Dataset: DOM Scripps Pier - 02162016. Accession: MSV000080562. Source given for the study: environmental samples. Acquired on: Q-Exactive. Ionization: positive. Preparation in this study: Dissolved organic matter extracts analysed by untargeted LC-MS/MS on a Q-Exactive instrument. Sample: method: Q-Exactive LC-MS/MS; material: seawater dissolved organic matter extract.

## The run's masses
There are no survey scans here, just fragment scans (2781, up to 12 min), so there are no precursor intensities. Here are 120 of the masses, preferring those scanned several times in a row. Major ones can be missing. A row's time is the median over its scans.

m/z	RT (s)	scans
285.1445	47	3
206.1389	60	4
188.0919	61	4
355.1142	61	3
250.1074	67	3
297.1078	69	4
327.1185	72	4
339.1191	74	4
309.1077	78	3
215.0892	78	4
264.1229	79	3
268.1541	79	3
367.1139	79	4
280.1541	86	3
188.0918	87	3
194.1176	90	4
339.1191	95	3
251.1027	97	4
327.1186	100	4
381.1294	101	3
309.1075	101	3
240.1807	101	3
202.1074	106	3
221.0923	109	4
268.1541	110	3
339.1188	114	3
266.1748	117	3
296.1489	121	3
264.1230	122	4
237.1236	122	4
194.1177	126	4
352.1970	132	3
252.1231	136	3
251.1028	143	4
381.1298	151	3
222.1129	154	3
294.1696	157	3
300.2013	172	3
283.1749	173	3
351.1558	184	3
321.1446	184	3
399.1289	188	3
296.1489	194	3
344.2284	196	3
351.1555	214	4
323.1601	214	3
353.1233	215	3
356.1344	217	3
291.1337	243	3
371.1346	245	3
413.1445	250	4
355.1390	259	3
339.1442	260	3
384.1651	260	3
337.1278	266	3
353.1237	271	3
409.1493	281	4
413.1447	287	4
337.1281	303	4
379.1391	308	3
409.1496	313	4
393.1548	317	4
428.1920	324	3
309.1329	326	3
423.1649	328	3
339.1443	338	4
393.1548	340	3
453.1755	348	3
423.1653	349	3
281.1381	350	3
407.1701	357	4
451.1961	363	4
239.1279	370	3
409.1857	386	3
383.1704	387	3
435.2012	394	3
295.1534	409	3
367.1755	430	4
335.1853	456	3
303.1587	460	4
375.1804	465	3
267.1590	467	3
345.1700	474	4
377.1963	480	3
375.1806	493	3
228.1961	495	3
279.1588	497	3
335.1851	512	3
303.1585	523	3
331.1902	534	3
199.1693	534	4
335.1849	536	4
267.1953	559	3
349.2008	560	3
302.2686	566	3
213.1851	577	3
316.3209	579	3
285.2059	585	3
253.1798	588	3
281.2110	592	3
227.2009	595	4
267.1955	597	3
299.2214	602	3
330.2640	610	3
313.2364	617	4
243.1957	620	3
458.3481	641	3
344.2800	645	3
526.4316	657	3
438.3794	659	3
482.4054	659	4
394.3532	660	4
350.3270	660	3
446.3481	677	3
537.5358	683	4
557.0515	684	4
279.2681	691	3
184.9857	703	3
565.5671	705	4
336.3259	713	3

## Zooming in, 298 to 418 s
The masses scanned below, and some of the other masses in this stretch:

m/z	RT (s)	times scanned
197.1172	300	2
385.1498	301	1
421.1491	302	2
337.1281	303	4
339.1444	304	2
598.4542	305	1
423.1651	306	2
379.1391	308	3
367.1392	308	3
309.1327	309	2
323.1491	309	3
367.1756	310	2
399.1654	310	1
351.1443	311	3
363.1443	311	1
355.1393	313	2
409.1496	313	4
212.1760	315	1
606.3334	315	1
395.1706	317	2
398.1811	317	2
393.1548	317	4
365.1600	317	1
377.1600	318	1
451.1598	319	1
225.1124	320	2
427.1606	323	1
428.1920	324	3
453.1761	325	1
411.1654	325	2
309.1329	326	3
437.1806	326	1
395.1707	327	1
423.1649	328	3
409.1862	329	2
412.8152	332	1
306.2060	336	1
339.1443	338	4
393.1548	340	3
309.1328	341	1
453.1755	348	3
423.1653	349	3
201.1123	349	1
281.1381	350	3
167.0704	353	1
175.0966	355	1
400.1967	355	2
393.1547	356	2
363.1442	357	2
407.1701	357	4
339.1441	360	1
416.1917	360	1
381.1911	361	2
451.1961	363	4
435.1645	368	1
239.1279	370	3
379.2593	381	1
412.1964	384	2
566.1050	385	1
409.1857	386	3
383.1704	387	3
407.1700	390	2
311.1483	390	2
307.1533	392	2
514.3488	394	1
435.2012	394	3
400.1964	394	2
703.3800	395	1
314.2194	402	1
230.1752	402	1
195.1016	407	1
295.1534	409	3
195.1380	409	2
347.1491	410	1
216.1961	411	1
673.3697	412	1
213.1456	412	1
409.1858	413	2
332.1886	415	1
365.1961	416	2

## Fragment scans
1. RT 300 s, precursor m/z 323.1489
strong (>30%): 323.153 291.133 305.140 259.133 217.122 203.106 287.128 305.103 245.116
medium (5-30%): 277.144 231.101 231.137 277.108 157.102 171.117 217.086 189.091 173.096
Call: Losses from the precursor: 2 H2O to 287.128, CH2O2 to 277.144, C2H6O to 277.108, CH2O2 + H2O to 259.133. Low-mass fragments fit 171.117 C13H15+, 157.102 C12H13+.

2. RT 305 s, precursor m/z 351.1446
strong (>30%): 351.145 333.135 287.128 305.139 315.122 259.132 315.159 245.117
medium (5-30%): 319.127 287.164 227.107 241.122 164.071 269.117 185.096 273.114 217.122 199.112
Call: C18H23O7+; most likely C18H22O7 as [M+H]+. No structure assigned.
Fragment ions:
351.145: C18H23O7+ precursor
315.122: C18H19O5+ (loss of 2 H2O)
305.139: C17H21O5+ (loss of CH2O2)
287.128: C17H19O4+ (loss of CH2O2 + H2O)
269.117: C17H17O3+
241.122: C16H17O2+ (loss of C2H6O5)
227.107: C15H15O2+ (loss of C3H8O5)
217.122: C14H17O2+ (loss of C4H6O5)
199.112: C14H15O+ (loss of C4H8O6)
185.096: C13H13O+ (loss of C5H10O6)

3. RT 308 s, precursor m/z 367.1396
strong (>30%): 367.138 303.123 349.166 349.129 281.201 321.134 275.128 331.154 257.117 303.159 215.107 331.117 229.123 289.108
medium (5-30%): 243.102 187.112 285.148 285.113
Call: C18H23O8+; most likely C18H22O8 as [M+H]+. No structure assigned.
Fragment ions:
367.138: C18H23O8+ precursor
349.129: C18H21O7+ (loss of H2O)
331.117: C18H19O6+ (loss of 2 H2O)
321.134: C17H21O6+ (loss of CH2O2)
303.123: C17H19O5+ (loss of CH2O2 + H2O)
289.108: C16H17O5+ (loss of C2H6O3)
285.113: C17H17O4+
275.128: C16H19O4+ (loss of C2H4O4)
257.117: C16H17O3+ (loss of C2H6O5)
243.102: C15H15O3+ (loss of C3H8O5)
229.123: C15H17O2+ (loss of C3H6O6)
215.107: C14H15O2+ (loss of C4H8O6)
187.112: C13H15O+ (loss of C5H8O7)

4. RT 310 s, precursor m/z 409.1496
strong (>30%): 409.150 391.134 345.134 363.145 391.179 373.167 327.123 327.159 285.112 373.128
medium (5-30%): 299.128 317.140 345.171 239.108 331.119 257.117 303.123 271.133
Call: Ion formula C20H25O9+; adduct and structure open.
Fragment ions:
409.150: C20H25O9+ precursor
373.128: C20H21O7+ (loss of 2 H2O)
363.145: C19H23O7+ (loss of CH2O2)
345.134: C19H21O6+ (loss of CH2O2 + H2O)
331.119: C18H19O6+ (loss of C2H6O3)
327.123: C19H19O5+
317.140: C18H21O5+ (loss of C2H4O4)
303.123: C17H19O5+ (loss of C3H6O4)
299.128: C18H19O4+ (loss of C2H6O5)
285.112: C17H17O4+ (loss of C3H8O5)
271.133: C17H19O3+ (loss of C3H6O6)
257.117: C16H17O3+ (loss of C4H8O6)
239.108: C16H15O2+ (loss of C4H10O7)

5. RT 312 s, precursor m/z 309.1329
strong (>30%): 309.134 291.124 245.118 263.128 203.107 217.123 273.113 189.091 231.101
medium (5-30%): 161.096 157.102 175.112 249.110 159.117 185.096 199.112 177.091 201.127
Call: C16H21O6+; most likely C16H20O6 as [M+H]+. No structure assigned.
Fragment ions:
309.134: C16H21O6+ precursor
273.113: C16H17O4+ (loss of 2 H2O)
263.128: C15H19O4+ (loss of CH2O2)
245.118: C15H17O3+ (loss of CH2O2 + H2O)
231.101: C14H15O3+ (loss of C2H6O3)
217.123: C14H17O2+ (loss of C2H4O4)
203.107: C13H15O2+ (loss of C3H6O4)
201.127: C14H17O+ (loss of C2H4O5)
199.112: C14H15O+ (loss of C2H6O5)
189.091: C12H13O2+ (loss of C4H8O4)
185.096: C13H13O+ (loss of C3H8O5)
177.091: C11H13O2+ (loss of C5H8O4)
175.112: C12H15O+ (loss of C4H6O5)
161.096: C11H13O+ (loss of C5H8O5)
159.117: C12H15+ (loss of C4H6O6)
157.102: C12H13+ (loss of C4H8O6)

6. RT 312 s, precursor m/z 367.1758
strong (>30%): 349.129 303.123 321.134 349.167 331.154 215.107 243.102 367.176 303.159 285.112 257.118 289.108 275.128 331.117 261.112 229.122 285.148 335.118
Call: C19H27O7+; most likely C19H26O7 as [M+H]+. No structure assigned.
Fragment ions:
367.176: C19H27O7+ precursor
331.154: C19H23O5+ (loss of 2 H2O)
321.134: C17H21O6+ (loss of C2H6O)
303.159: C18H23O4+ (loss of CH2O2 + H2O)
303.123: C17H19O5+
289.108: C16H17O5+
285.148: C18H21O3+
285.112: C17H17O4+
275.128: C16H19O4+ (loss of C3H8O3)
261.112: C15H17O4+ (loss of C4H10O3)
257.118: C16H17O3+
229.122: C15H17O2+ (loss of C4H10O5)
215.107: C14H15O2+ (loss of C5H12O5)

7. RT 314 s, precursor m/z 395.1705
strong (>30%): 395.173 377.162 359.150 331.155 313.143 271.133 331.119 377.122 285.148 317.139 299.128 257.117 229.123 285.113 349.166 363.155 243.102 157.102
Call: C20H27O8+; most likely C20H26O8 as [M+H]+. No structure assigned.
Fragment ions:
395.173: C20H27O8+ precursor
359.150: C20H23O6+ (loss of 2 H2O)
349.166: C19H25O6+ (loss of CH2O2)
331.155: C19H23O5+ (loss of CH2O2 + H2O)
331.119: C18H19O6+
317.139: C18H21O5+ (loss of C2H6O3)
313.143: C19H21O4+
299.128: C18H19O4+
285.148: C18H21O3+ (loss of C2H6O5)
285.113: C17H17O4+
271.133: C17H19O3+ (loss of C3H8O5)
257.117: C16H17O3+ (loss of C4H10O5)
243.102: C15H15O3+ (loss of C5H12O5)
229.123: C15H17O2+ (loss of C5H10O6)
157.102: C12H13+

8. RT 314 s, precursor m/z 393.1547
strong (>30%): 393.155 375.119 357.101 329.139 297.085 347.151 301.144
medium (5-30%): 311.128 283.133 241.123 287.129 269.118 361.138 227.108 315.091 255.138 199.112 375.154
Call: C20H25O8+; most likely C20H24O8 as [M+H]+. No structure assigned.
Fragment ions:
393.155: C20H25O8+ precursor
347.151: C19H23O6+ (loss of CH2O2)
329.139: C19H21O5+ (loss of CH2O2 + H2O)
311.128: C19H19O4+
301.144: C18H21O4+ (loss of C2H4O4)
287.129: C17H19O4+ (loss of C3H6O4)
283.133: C18H19O3+ (loss of C2H6O5)
269.118: C17H17O3+ (loss of C3H8O5)
255.138: C17H19O2+ (loss of C3H6O6)
241.123: C16H17O2+ (loss of C4H8O6)
227.108: C15H15O2+ (loss of C5H10O6)
199.112: C14H15O+ (loss of C6H10O7)

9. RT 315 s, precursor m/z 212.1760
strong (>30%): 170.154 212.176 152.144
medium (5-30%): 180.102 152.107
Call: C11H22N3O+; most likely C11H21N3O as [M+H]+. No structure assigned.
Fragment ions:
212.176: C11H22N3O+ precursor
170.154: C10H20NO+ (loss of CH2N2)
152.144: C10H18N+ (loss of CH4N2O)
152.107: C9H14NO+ (loss of C2H8N2)

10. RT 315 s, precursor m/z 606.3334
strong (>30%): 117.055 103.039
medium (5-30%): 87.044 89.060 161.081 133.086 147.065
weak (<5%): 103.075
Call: [M+NH4]+ of C25H48O15, probably COC(=O)COCCOCCOCCOCCOCCOCCOCCOCCOCCOCCOCC(=O)O. Class: Carboxylic acids and derivatives.
Fragment ions:
161.081: C7H13O4+ (*CCOCCOCC(=O)OC)
147.065: C6H11O4+
133.086: C6H13O3+
117.055: C5H9O3+ (*CCOCC(=O)OC)
103.075: C5H11O2+
103.039: C4H7O3+
89.060: C4H9O2+
87.044: C4H7O2+
Structure candidates for C25H48O15 [M+NH4]+, most likely first:
COC(=O)COCCOCCOCCOCCOCCOCCOCCOCCOCCOCCOCC(=O)O 71%
something else 29%

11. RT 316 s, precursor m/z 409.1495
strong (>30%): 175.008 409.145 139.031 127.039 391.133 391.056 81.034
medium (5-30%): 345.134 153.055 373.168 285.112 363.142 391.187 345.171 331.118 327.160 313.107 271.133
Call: Losses from the precursor: CH2O2 + H2O to 345.134. Low-mass fragments fit 153.055 C8H9O3+, 127.039 C6H7O3+, 81.034 C5H5O+.

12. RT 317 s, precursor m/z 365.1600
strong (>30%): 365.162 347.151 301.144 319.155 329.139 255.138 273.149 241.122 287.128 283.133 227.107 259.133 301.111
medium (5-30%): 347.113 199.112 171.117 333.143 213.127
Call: Losses from the precursor: H2O to 347.151, 2 H2O to 329.139, CH2O2 to 319.155, CH2O2 + H2O to 301.144. Low-mass fragments fit 171.117 C13H15+.

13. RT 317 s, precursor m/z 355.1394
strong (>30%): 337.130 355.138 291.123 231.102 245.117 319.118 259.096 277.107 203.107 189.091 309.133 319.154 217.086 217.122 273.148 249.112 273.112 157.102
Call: C17H23O8+; most likely C17H22O8 as [M+H]+. No structure assigned.
Fragment ions:
355.138: C17H23O8+ precursor
319.118: C17H19O6+ (loss of 2 H2O)
309.133: C16H21O6+ (loss of CH2O2)
291.123: C16H19O5+ (loss of CH2O2 + H2O)
277.107: C15H17O5+ (loss of C2H6O3)
273.112: C16H17O4+
259.096: C15H15O4+
249.112: C14H17O4+ (loss of C3H6O4)
245.117: C15H17O3+ (loss of C2H6O5)
231.102: C14H15O3+ (loss of C3H8O5)
217.122: C14H17O2+ (loss of C3H6O6)
217.086: C13H13O3+ (loss of C4H10O5)
203.107: C13H15O2+ (loss of C4H8O6)
189.091: C12H13O2+ (loss of C5H10O6)
157.102: C12H13+ (loss of C5H10O8)

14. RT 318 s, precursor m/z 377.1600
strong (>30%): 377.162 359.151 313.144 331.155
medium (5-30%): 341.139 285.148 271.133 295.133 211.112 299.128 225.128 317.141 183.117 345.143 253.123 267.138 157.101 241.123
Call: C20H25O7+; most likely C20H24O7 as [M+H]+. No structure assigned.
Fragment ions:
377.162: C20H25O7+ precursor
341.139: C20H21O5+ (loss of 2 H2O)
331.155: C19H23O5+ (loss of CH2O2)
313.144: C19H21O4+ (loss of CH2O2 + H2O)
299.128: C18H19O4+ (loss of C2H6O3)
295.133: C19H19O3+
285.148: C18H21O3+ (loss of C2H4O4)
271.133: C17H19O3+ (loss of C3H6O4)
267.138: C18H19O2+ (loss of C2H6O5)
253.123: C17H17O2+ (loss of C3H8O5)
241.123: C16H17O2+ (loss of C4H8O5)
225.128: C16H17O+ (loss of C4H8O6)
211.112: C15H15O+ (loss of C5H10O6)
183.117: C14H15+ (loss of C6H10O7)
157.101: C12H13+
Structure candidates for C20H24O7 [M+H]+, most likely first:
Ailanthone, C=C1C(O)C2(O)OCC34C(CC5C(C)=CC(=O)C(O)C5(C)C23)OC(=O)CC14 7%
CC1C(=O)OC2CC34C5CC(C(C)(C)C)C36CC(=O)OC6OC4(C(=O)O5)C21 5%
Shinjudilactone, CC1=CC(=O)C(O)C2(C)C1CC1OC(=O)CC3C(C)C4(O)C(=O)OCC13C42 5%
something else 83%

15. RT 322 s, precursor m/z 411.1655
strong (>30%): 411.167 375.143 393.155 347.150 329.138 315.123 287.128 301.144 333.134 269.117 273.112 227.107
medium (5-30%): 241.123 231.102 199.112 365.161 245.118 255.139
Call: Ion formula C20H27O9+; adduct and structure open.
Fragment ions:
411.167: C20H27O9+ precursor
393.155: C20H25O8+ (loss of H2O)
365.161: C19H25O7+ (loss of CH2O2)
347.150: C19H23O6+ (loss of CH2O2 + H2O)
333.134: C18H21O6+ (loss of C2H6O3)
329.138: C19H21O5+
315.123: C18H19O5+
301.144: C18H21O4+ (loss of C2H6O5)
287.128: C17H19O4+ (loss of C3H8O5)
273.112: C16H17O4+ (loss of C4H10O5)
269.117: C17H17O3+
255.139: C17H19O2+ (loss of C3H8O7)
245.118: C15H17O3+ (loss of C5H10O6)
241.123: C16H17O2+ (loss of C4H10O7)
231.102: C14H15O3+ (loss of C6H12O6)
227.107: C15H15O2+ (loss of C5H12O7)
199.112: C14H15O+

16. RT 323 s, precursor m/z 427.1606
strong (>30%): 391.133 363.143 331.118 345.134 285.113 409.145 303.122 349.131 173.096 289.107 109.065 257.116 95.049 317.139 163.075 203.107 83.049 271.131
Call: C20H27O10+; most likely C20H26O10 as [M+H]+. No structure assigned.
Fragment ions:
363.143: C19H23O7+ (loss of CH2O2 + H2O)
345.134: C19H21O6+
331.118: C18H19O6+
317.139: C18H21O5+ (loss of C2H6O5)
303.122: C17H19O5+ (loss of C3H8O5)
289.107: C16H17O5+ (loss of C4H10O5)
285.113: C17H17O4+
203.107: C13H15O2+
173.096: C12H13O+
163.075: C10H11O2+
109.065: C7H9O+
95.049: C6H7O+
83.049: C5H7O+

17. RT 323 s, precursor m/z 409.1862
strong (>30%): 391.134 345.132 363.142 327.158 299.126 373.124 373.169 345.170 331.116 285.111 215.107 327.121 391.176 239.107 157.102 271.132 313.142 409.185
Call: Ion formula C21H29O8+; adduct and structure open. A better scan would help confirm this.

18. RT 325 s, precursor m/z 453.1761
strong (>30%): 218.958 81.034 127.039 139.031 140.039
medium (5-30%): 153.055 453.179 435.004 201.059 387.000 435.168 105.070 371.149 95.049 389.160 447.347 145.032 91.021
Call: Ion formula C22H29O10+; adduct and structure open. A better scan would help confirm this.

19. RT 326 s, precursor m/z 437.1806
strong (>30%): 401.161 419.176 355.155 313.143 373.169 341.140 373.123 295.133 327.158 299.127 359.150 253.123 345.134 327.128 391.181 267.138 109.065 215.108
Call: C22H29O9+; most likely C22H28O9 as [M+H]+. No structure assigned.
Fragment ions:
401.161: C22H25O7+ (loss of 2 H2O)
359.150: C20H23O6+ (loss of C2H6O3)
355.155: C21H23O5+
345.134: C19H21O6+ (loss of C3H8O3)
341.140: C20H21O5+
327.158: C20H23O4+ (loss of C2H6O5)
313.143: C19H21O4+ (loss of C3H8O5)
295.133: C19H19O3+
267.138: C18H19O2+ (loss of C4H10O7)
253.123: C17H17O2+ (loss of C5H12O7)
215.108: C14H15O2+
109.065: C7H9O+

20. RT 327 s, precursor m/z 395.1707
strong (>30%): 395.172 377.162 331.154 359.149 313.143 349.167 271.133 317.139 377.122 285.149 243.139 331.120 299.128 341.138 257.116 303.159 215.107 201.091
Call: C20H27O8+; most likely C20H26O8 as [M+H]+. No structure assigned. Class: Prenol lipids.
Fragment ions:
395.172: C20H27O8+ precursor
359.149: C20H23O6+ (loss of 2 H2O)
341.138: C20H21O5+ (loss of 3 H2O)
331.154: C19H23O5+ (loss of CH2O2 + H2O)
317.139: C18H21O5+ (loss of C2H6O3)
313.143: C19H21O4+
303.159: C18H23O4+ (loss of C2H4O4)
299.128: C18H19O4+
285.149: C18H21O3+ (loss of C2H6O5)
271.133: C17H19O3+ (loss of C3H8O5)
243.139: C16H19O2+ (loss of C4H8O6)
215.107: C14H15O2+ (loss of C6H12O6)
201.091: C13H13O2+ (loss of C7H14O6)

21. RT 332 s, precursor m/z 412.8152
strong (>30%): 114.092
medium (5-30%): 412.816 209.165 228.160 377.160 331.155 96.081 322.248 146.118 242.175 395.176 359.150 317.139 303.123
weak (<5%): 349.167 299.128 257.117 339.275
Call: Low-mass fragments fit 146.118 C7H16NO2+, 114.092 C6H12NO+, 96.081 C6H10N+.

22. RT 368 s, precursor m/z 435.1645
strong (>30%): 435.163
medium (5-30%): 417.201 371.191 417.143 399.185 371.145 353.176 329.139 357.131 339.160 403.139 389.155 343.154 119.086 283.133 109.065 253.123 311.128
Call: Best ion formula, uncertain: C22H27O9+. Another ion of the same compound would help confirm this.
Fragment ions:
435.163: C22H27O9+ precursor
403.139: C21H23O8+ (loss of CH4O)
343.154: C20H23O5+ (loss of C2H4O4)
339.160: C21H23O4+ (loss of CH4O5)
329.139: C19H21O5+ (loss of C3H6O4)
311.128: C19H19O4+ (loss of C3H8O5)
283.133: C18H19O3+ (loss of C4H8O6)
253.123: C17H17O2+ (loss of C5H10O7)
119.086: C9H11+
109.065: C7H9O+

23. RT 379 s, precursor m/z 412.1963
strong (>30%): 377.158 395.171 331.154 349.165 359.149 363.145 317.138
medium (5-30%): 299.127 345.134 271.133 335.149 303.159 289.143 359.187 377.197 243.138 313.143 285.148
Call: C20H30NO8+; most likely C20H26O8 as [M+NH4]+. No structure assigned.
Fragment ions:
395.171: C20H27O8+ (loss of NH3)
363.145: C19H23O7+
359.149: C20H23O6+ (loss of 2 H2O + NH3)
349.165: C19H25O6+ (loss of CH5NO2)
345.134: C19H21O6+
335.149: C18H23O6+ (loss of C2H7NO2)
331.154: C19H23O5+
317.138: C18H21O5+
313.143: C19H21O4+
303.159: C18H23O4+ (loss of C2H7NO4)
299.127: C18H19O4+
289.143: C17H21O4+ (loss of C3H9NO4)
285.148: C18H21O3+
271.133: C17H19O3+
243.138: C16H19O2+ (loss of C4H11NO6)

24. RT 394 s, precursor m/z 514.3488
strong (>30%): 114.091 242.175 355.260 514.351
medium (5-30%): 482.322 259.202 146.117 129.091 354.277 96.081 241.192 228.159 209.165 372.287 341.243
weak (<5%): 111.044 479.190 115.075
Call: [M+H]+ of C26H47N3O7, probably COC(=O)CCCCCNC(=O)CCCCCNC(=O)CCCCCNC(=O)CCCCC(=O)OC.
Fragment ions:
514.351: C26H48N3O7+ precursor
482.322: C25H44N3O6+ (loss of CH4O)
372.287: C19H38N3O4+ (*NCCCCCC(=O)NCCCCCC(=O)NCCCCCC(=O)OC)
355.260: C19H35N2O4+ (*CCCCCC(=O)NCCCCCC(=O)NCCCCCC(=O)OC)
341.243: C18H33N2O4+ (loss of C8H15NO3)
259.202: C13H27N2O3+ (*NCCCCCC(=O)NCCCCCC(=O)OC)
242.175: C13H24NO3+ (*CCCCCC(=O)NCCCCCC(=O)OC)
241.192: C13H25N2O2+
228.159: C12H22NO3+
209.165: C12H21N2O+
146.117: C7H16NO2+ (*NCCCCCC(=O)OC)
129.091: C7H13O2+ (*CCCCCC(=O)OC)
115.075: C6H11O2+ (*CCCCC(=O)OC)
114.091: C6H12NO+
111.044: C6H7O2+
96.081: C6H10N+
Structure candidates for C26H47N3O7 [M+H]+, most likely first:
COC(=O)CCCCCNC(=O)CCCCCNC(=O)CCCCCNC(=O)CCCCC(=O)OC 73%
something else 27%

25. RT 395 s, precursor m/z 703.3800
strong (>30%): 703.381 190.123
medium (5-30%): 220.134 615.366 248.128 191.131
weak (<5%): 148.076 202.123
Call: Ranked ion formulas (unconfirmed): C37H55N2O11+, score 0.25.

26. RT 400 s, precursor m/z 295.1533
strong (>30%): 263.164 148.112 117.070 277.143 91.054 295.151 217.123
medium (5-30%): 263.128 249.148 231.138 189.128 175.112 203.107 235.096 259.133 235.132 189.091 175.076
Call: C16H23O5+; most likely C16H22O5 as [M+H]+. No structure assigned.
Fragment ions:
295.151: C16H23O5+ precursor
277.143: C16H21O4+ (loss of H2O)
263.128: C15H19O4+ (loss of CH4O)
259.133: C16H19O3+ (loss of 2 H2O)
249.148: C15H21O3+ (loss of CH2O2)
235.096: C13H15O4+ (loss of C3H8O)
231.138: C15H19O2+ (loss of CH2O2 + H2O)
217.123: C14H17O2+ (loss of C2H6O3)
203.107: C13H15O2+ (loss of C3H8O3)
189.128: C13H17O+ (loss of C3H6O4)
189.091: C12H13O2+ (loss of C4H10O3)
175.112: C12H15O+ (loss of C4H8O4)
175.076: C11H11O2+ (loss of C5H12O3)
117.070: C9H9+ (loss of C7H14O5)
91.054: C7H7+

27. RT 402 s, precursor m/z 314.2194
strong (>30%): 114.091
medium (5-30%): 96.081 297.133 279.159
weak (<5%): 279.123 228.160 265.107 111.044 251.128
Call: Low-mass fragments fit 114.091 C6H12NO+, 96.081 C6H10N+.

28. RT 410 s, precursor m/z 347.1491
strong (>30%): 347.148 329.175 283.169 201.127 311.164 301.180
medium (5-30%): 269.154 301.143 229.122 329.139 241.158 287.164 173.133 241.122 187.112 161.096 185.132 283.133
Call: C19H23O6+; most likely C19H22O6 as [M+H]+. No structure assigned.
Fragment ions:
347.148: C19H23O6+ precursor
329.139: C19H21O5+ (loss of H2O)
301.143: C18H21O4+ (loss of CH2O2)
283.133: C18H19O3+ (loss of CH2O2 + H2O)
269.154: C18H21O2+ (loss of CH2O4)
241.158: C17H21O+ (loss of C2H2O5)
241.122: C16H17O2+ (loss of C3H6O4)
229.122: C15H17O2+ (loss of C4H6O4)
201.127: C14H17O+ (loss of C5H6O5)
187.112: C13H15O+ (loss of C6H8O5)
185.132: C14H17+ (loss of C5H6O6)
173.133: C13H17+ (loss of C6H6O6)
161.096: C11H13O+ (loss of C8H10O5)

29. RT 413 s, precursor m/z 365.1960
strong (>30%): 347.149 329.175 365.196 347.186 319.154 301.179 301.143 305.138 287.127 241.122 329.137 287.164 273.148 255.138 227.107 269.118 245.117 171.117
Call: C20H29O6+; most likely C20H28O6 as [M+H]+. No structure assigned.
Fragment ions:
365.196: C20H29O6+ precursor
347.186: C20H27O5+ (loss of H2O)
329.175: C20H25O4+ (loss of 2 H2O)
319.154: C18H23O5+ (loss of C2H6O)
305.138: C17H21O5+ (loss of C3H8O)
287.164: C18H23O3+ (loss of C2H6O3)
287.127: C17H19O4+
273.148: C17H21O3+ (loss of C3H8O3)
269.118: C17H17O3+
255.138: C17H19O2+
245.117: C15H17O3+ (loss of C5H12O3)
171.117: C13H15+ (loss of C7H14O6)
Structure candidates for C20H28O6 [M+H]+, most likely first:
Plicatilisin F, CC(C)C1C(O)C(=O)C2C(=O)C3=C(C(=O)O)C(O)CCC3(C)CCC21C 6%
Cinncassiol C2, CC(C)C1=CC(=O)C2(C)CC3(O)OC4(C(=O)C13C)C(O)C(C)CCC24O 4%
something else 90%

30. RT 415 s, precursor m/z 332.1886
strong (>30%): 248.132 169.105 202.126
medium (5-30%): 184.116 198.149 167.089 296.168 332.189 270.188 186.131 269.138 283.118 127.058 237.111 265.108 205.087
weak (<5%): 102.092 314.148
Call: C16H30NO4S+; most likely C16H29NO4S as [M+H]+. No structure assigned.
Fragment ions:
332.189: C16H30NO4S+ precursor
296.168: C16H26NO2S+ (loss of 2 H2O)
270.188: C15H28NOS+ (loss of CH2O3)
248.132: C11H22NO3S+ (loss of C5H8O)
202.126: C10H20NOS+ (loss of C6H10O3)
198.149: C11H20NO2+ (loss of C5H10O2S)
186.131: C10H20NS+ (loss of C6H10O4)
184.116: C10H18NS+ (loss of C6H12O4)
169.105: C10H17S+ (loss of C6H13NO4)
167.089: C10H15S+ (loss of C6H15NO4)
127.058: C7H11S+
102.092: C5H12NO+

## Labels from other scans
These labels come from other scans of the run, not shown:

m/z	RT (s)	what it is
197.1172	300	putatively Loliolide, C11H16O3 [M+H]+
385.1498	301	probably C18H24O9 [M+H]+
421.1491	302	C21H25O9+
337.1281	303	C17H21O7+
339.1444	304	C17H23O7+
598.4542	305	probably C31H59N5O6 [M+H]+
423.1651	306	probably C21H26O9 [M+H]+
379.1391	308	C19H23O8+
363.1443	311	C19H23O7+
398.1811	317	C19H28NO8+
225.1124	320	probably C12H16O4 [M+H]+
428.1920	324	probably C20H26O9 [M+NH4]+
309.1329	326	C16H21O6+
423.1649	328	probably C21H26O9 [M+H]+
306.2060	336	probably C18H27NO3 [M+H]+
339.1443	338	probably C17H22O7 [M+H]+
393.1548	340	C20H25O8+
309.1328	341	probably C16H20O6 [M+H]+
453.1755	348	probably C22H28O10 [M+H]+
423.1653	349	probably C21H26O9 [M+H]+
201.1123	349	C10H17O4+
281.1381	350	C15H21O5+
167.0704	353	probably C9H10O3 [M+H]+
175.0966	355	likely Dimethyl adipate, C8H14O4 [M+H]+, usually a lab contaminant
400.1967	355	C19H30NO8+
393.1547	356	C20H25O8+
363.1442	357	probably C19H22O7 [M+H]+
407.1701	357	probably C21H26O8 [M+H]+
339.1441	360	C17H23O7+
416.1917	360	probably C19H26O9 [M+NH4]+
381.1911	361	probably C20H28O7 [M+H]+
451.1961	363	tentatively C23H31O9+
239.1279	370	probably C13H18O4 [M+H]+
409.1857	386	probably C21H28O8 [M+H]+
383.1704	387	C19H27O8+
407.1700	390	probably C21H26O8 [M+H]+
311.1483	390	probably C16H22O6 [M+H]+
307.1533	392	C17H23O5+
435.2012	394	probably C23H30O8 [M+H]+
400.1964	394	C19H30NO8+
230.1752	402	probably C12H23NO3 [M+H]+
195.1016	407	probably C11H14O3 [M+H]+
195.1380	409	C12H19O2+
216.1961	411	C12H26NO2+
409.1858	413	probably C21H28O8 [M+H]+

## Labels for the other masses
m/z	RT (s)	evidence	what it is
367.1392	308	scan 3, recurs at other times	probably C18H22O8 [M+H]+ (perhaps background, or a peak's tail)
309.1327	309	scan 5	probably C16H20O6 [M+H]+
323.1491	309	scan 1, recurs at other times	no label (perhaps background, or a peak's tail)
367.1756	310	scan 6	probably C19H26O7 [M+H]+
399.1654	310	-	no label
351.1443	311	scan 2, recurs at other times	probably C18H22O7 [M+H]+ (perhaps background, or a peak's tail)
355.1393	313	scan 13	probably C17H22O8 [M+H]+
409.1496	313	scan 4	C20H25O9+
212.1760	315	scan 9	probably C11H21N3O [M+H]+
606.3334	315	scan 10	likely COC(=O)COCCOCCOCCOCCOCCOCCOCCOCCOCCOCCOCC(=O)O, C25H48O15 [M+NH4]+, usually a lab contaminant
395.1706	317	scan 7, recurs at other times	probably C20H26O8 [M+H]+ (perhaps background, or a peak's tail)
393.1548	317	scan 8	probably C20H24O8 [M+H]+
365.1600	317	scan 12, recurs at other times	no label (perhaps background, or a peak's tail)
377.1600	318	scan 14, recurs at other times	probably C20H24O7 [M+H]+ (perhaps background, or a peak's tail)
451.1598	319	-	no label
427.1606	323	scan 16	probably C20H26O10 [M+H]+
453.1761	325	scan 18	probably C22H29O10+
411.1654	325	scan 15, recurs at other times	C20H27O9+ (perhaps background, or a peak's tail)
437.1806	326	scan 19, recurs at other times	probably C22H28O9 [M+H]+ (perhaps background, or a peak's tail)
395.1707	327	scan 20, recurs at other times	probably C20H26O8 [M+H]+ (perhaps background, or a peak's tail)
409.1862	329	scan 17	probably C21H29O8+
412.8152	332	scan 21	no label
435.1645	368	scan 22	tentatively C22H27O9+
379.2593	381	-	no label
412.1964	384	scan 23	probably C20H26O8 [M+NH4]+
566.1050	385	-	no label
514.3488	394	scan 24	likely COC(=O)CCCCCNC(=O)CCCCCNC(=O)CCCCCNC(=O)CCCCC(=O)OC, C26H47N3O7 [M+H]+, usually a lab contaminant
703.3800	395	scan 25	no label
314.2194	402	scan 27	no label
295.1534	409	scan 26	probably C16H22O5 [M+H]+
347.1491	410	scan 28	probably C19H22O6 [M+H]+
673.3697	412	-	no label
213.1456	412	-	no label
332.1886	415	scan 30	probably C16H29NO4S [M+H]+
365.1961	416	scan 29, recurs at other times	probably C20H28O6 [M+H]+ (perhaps background, or a peak's tail)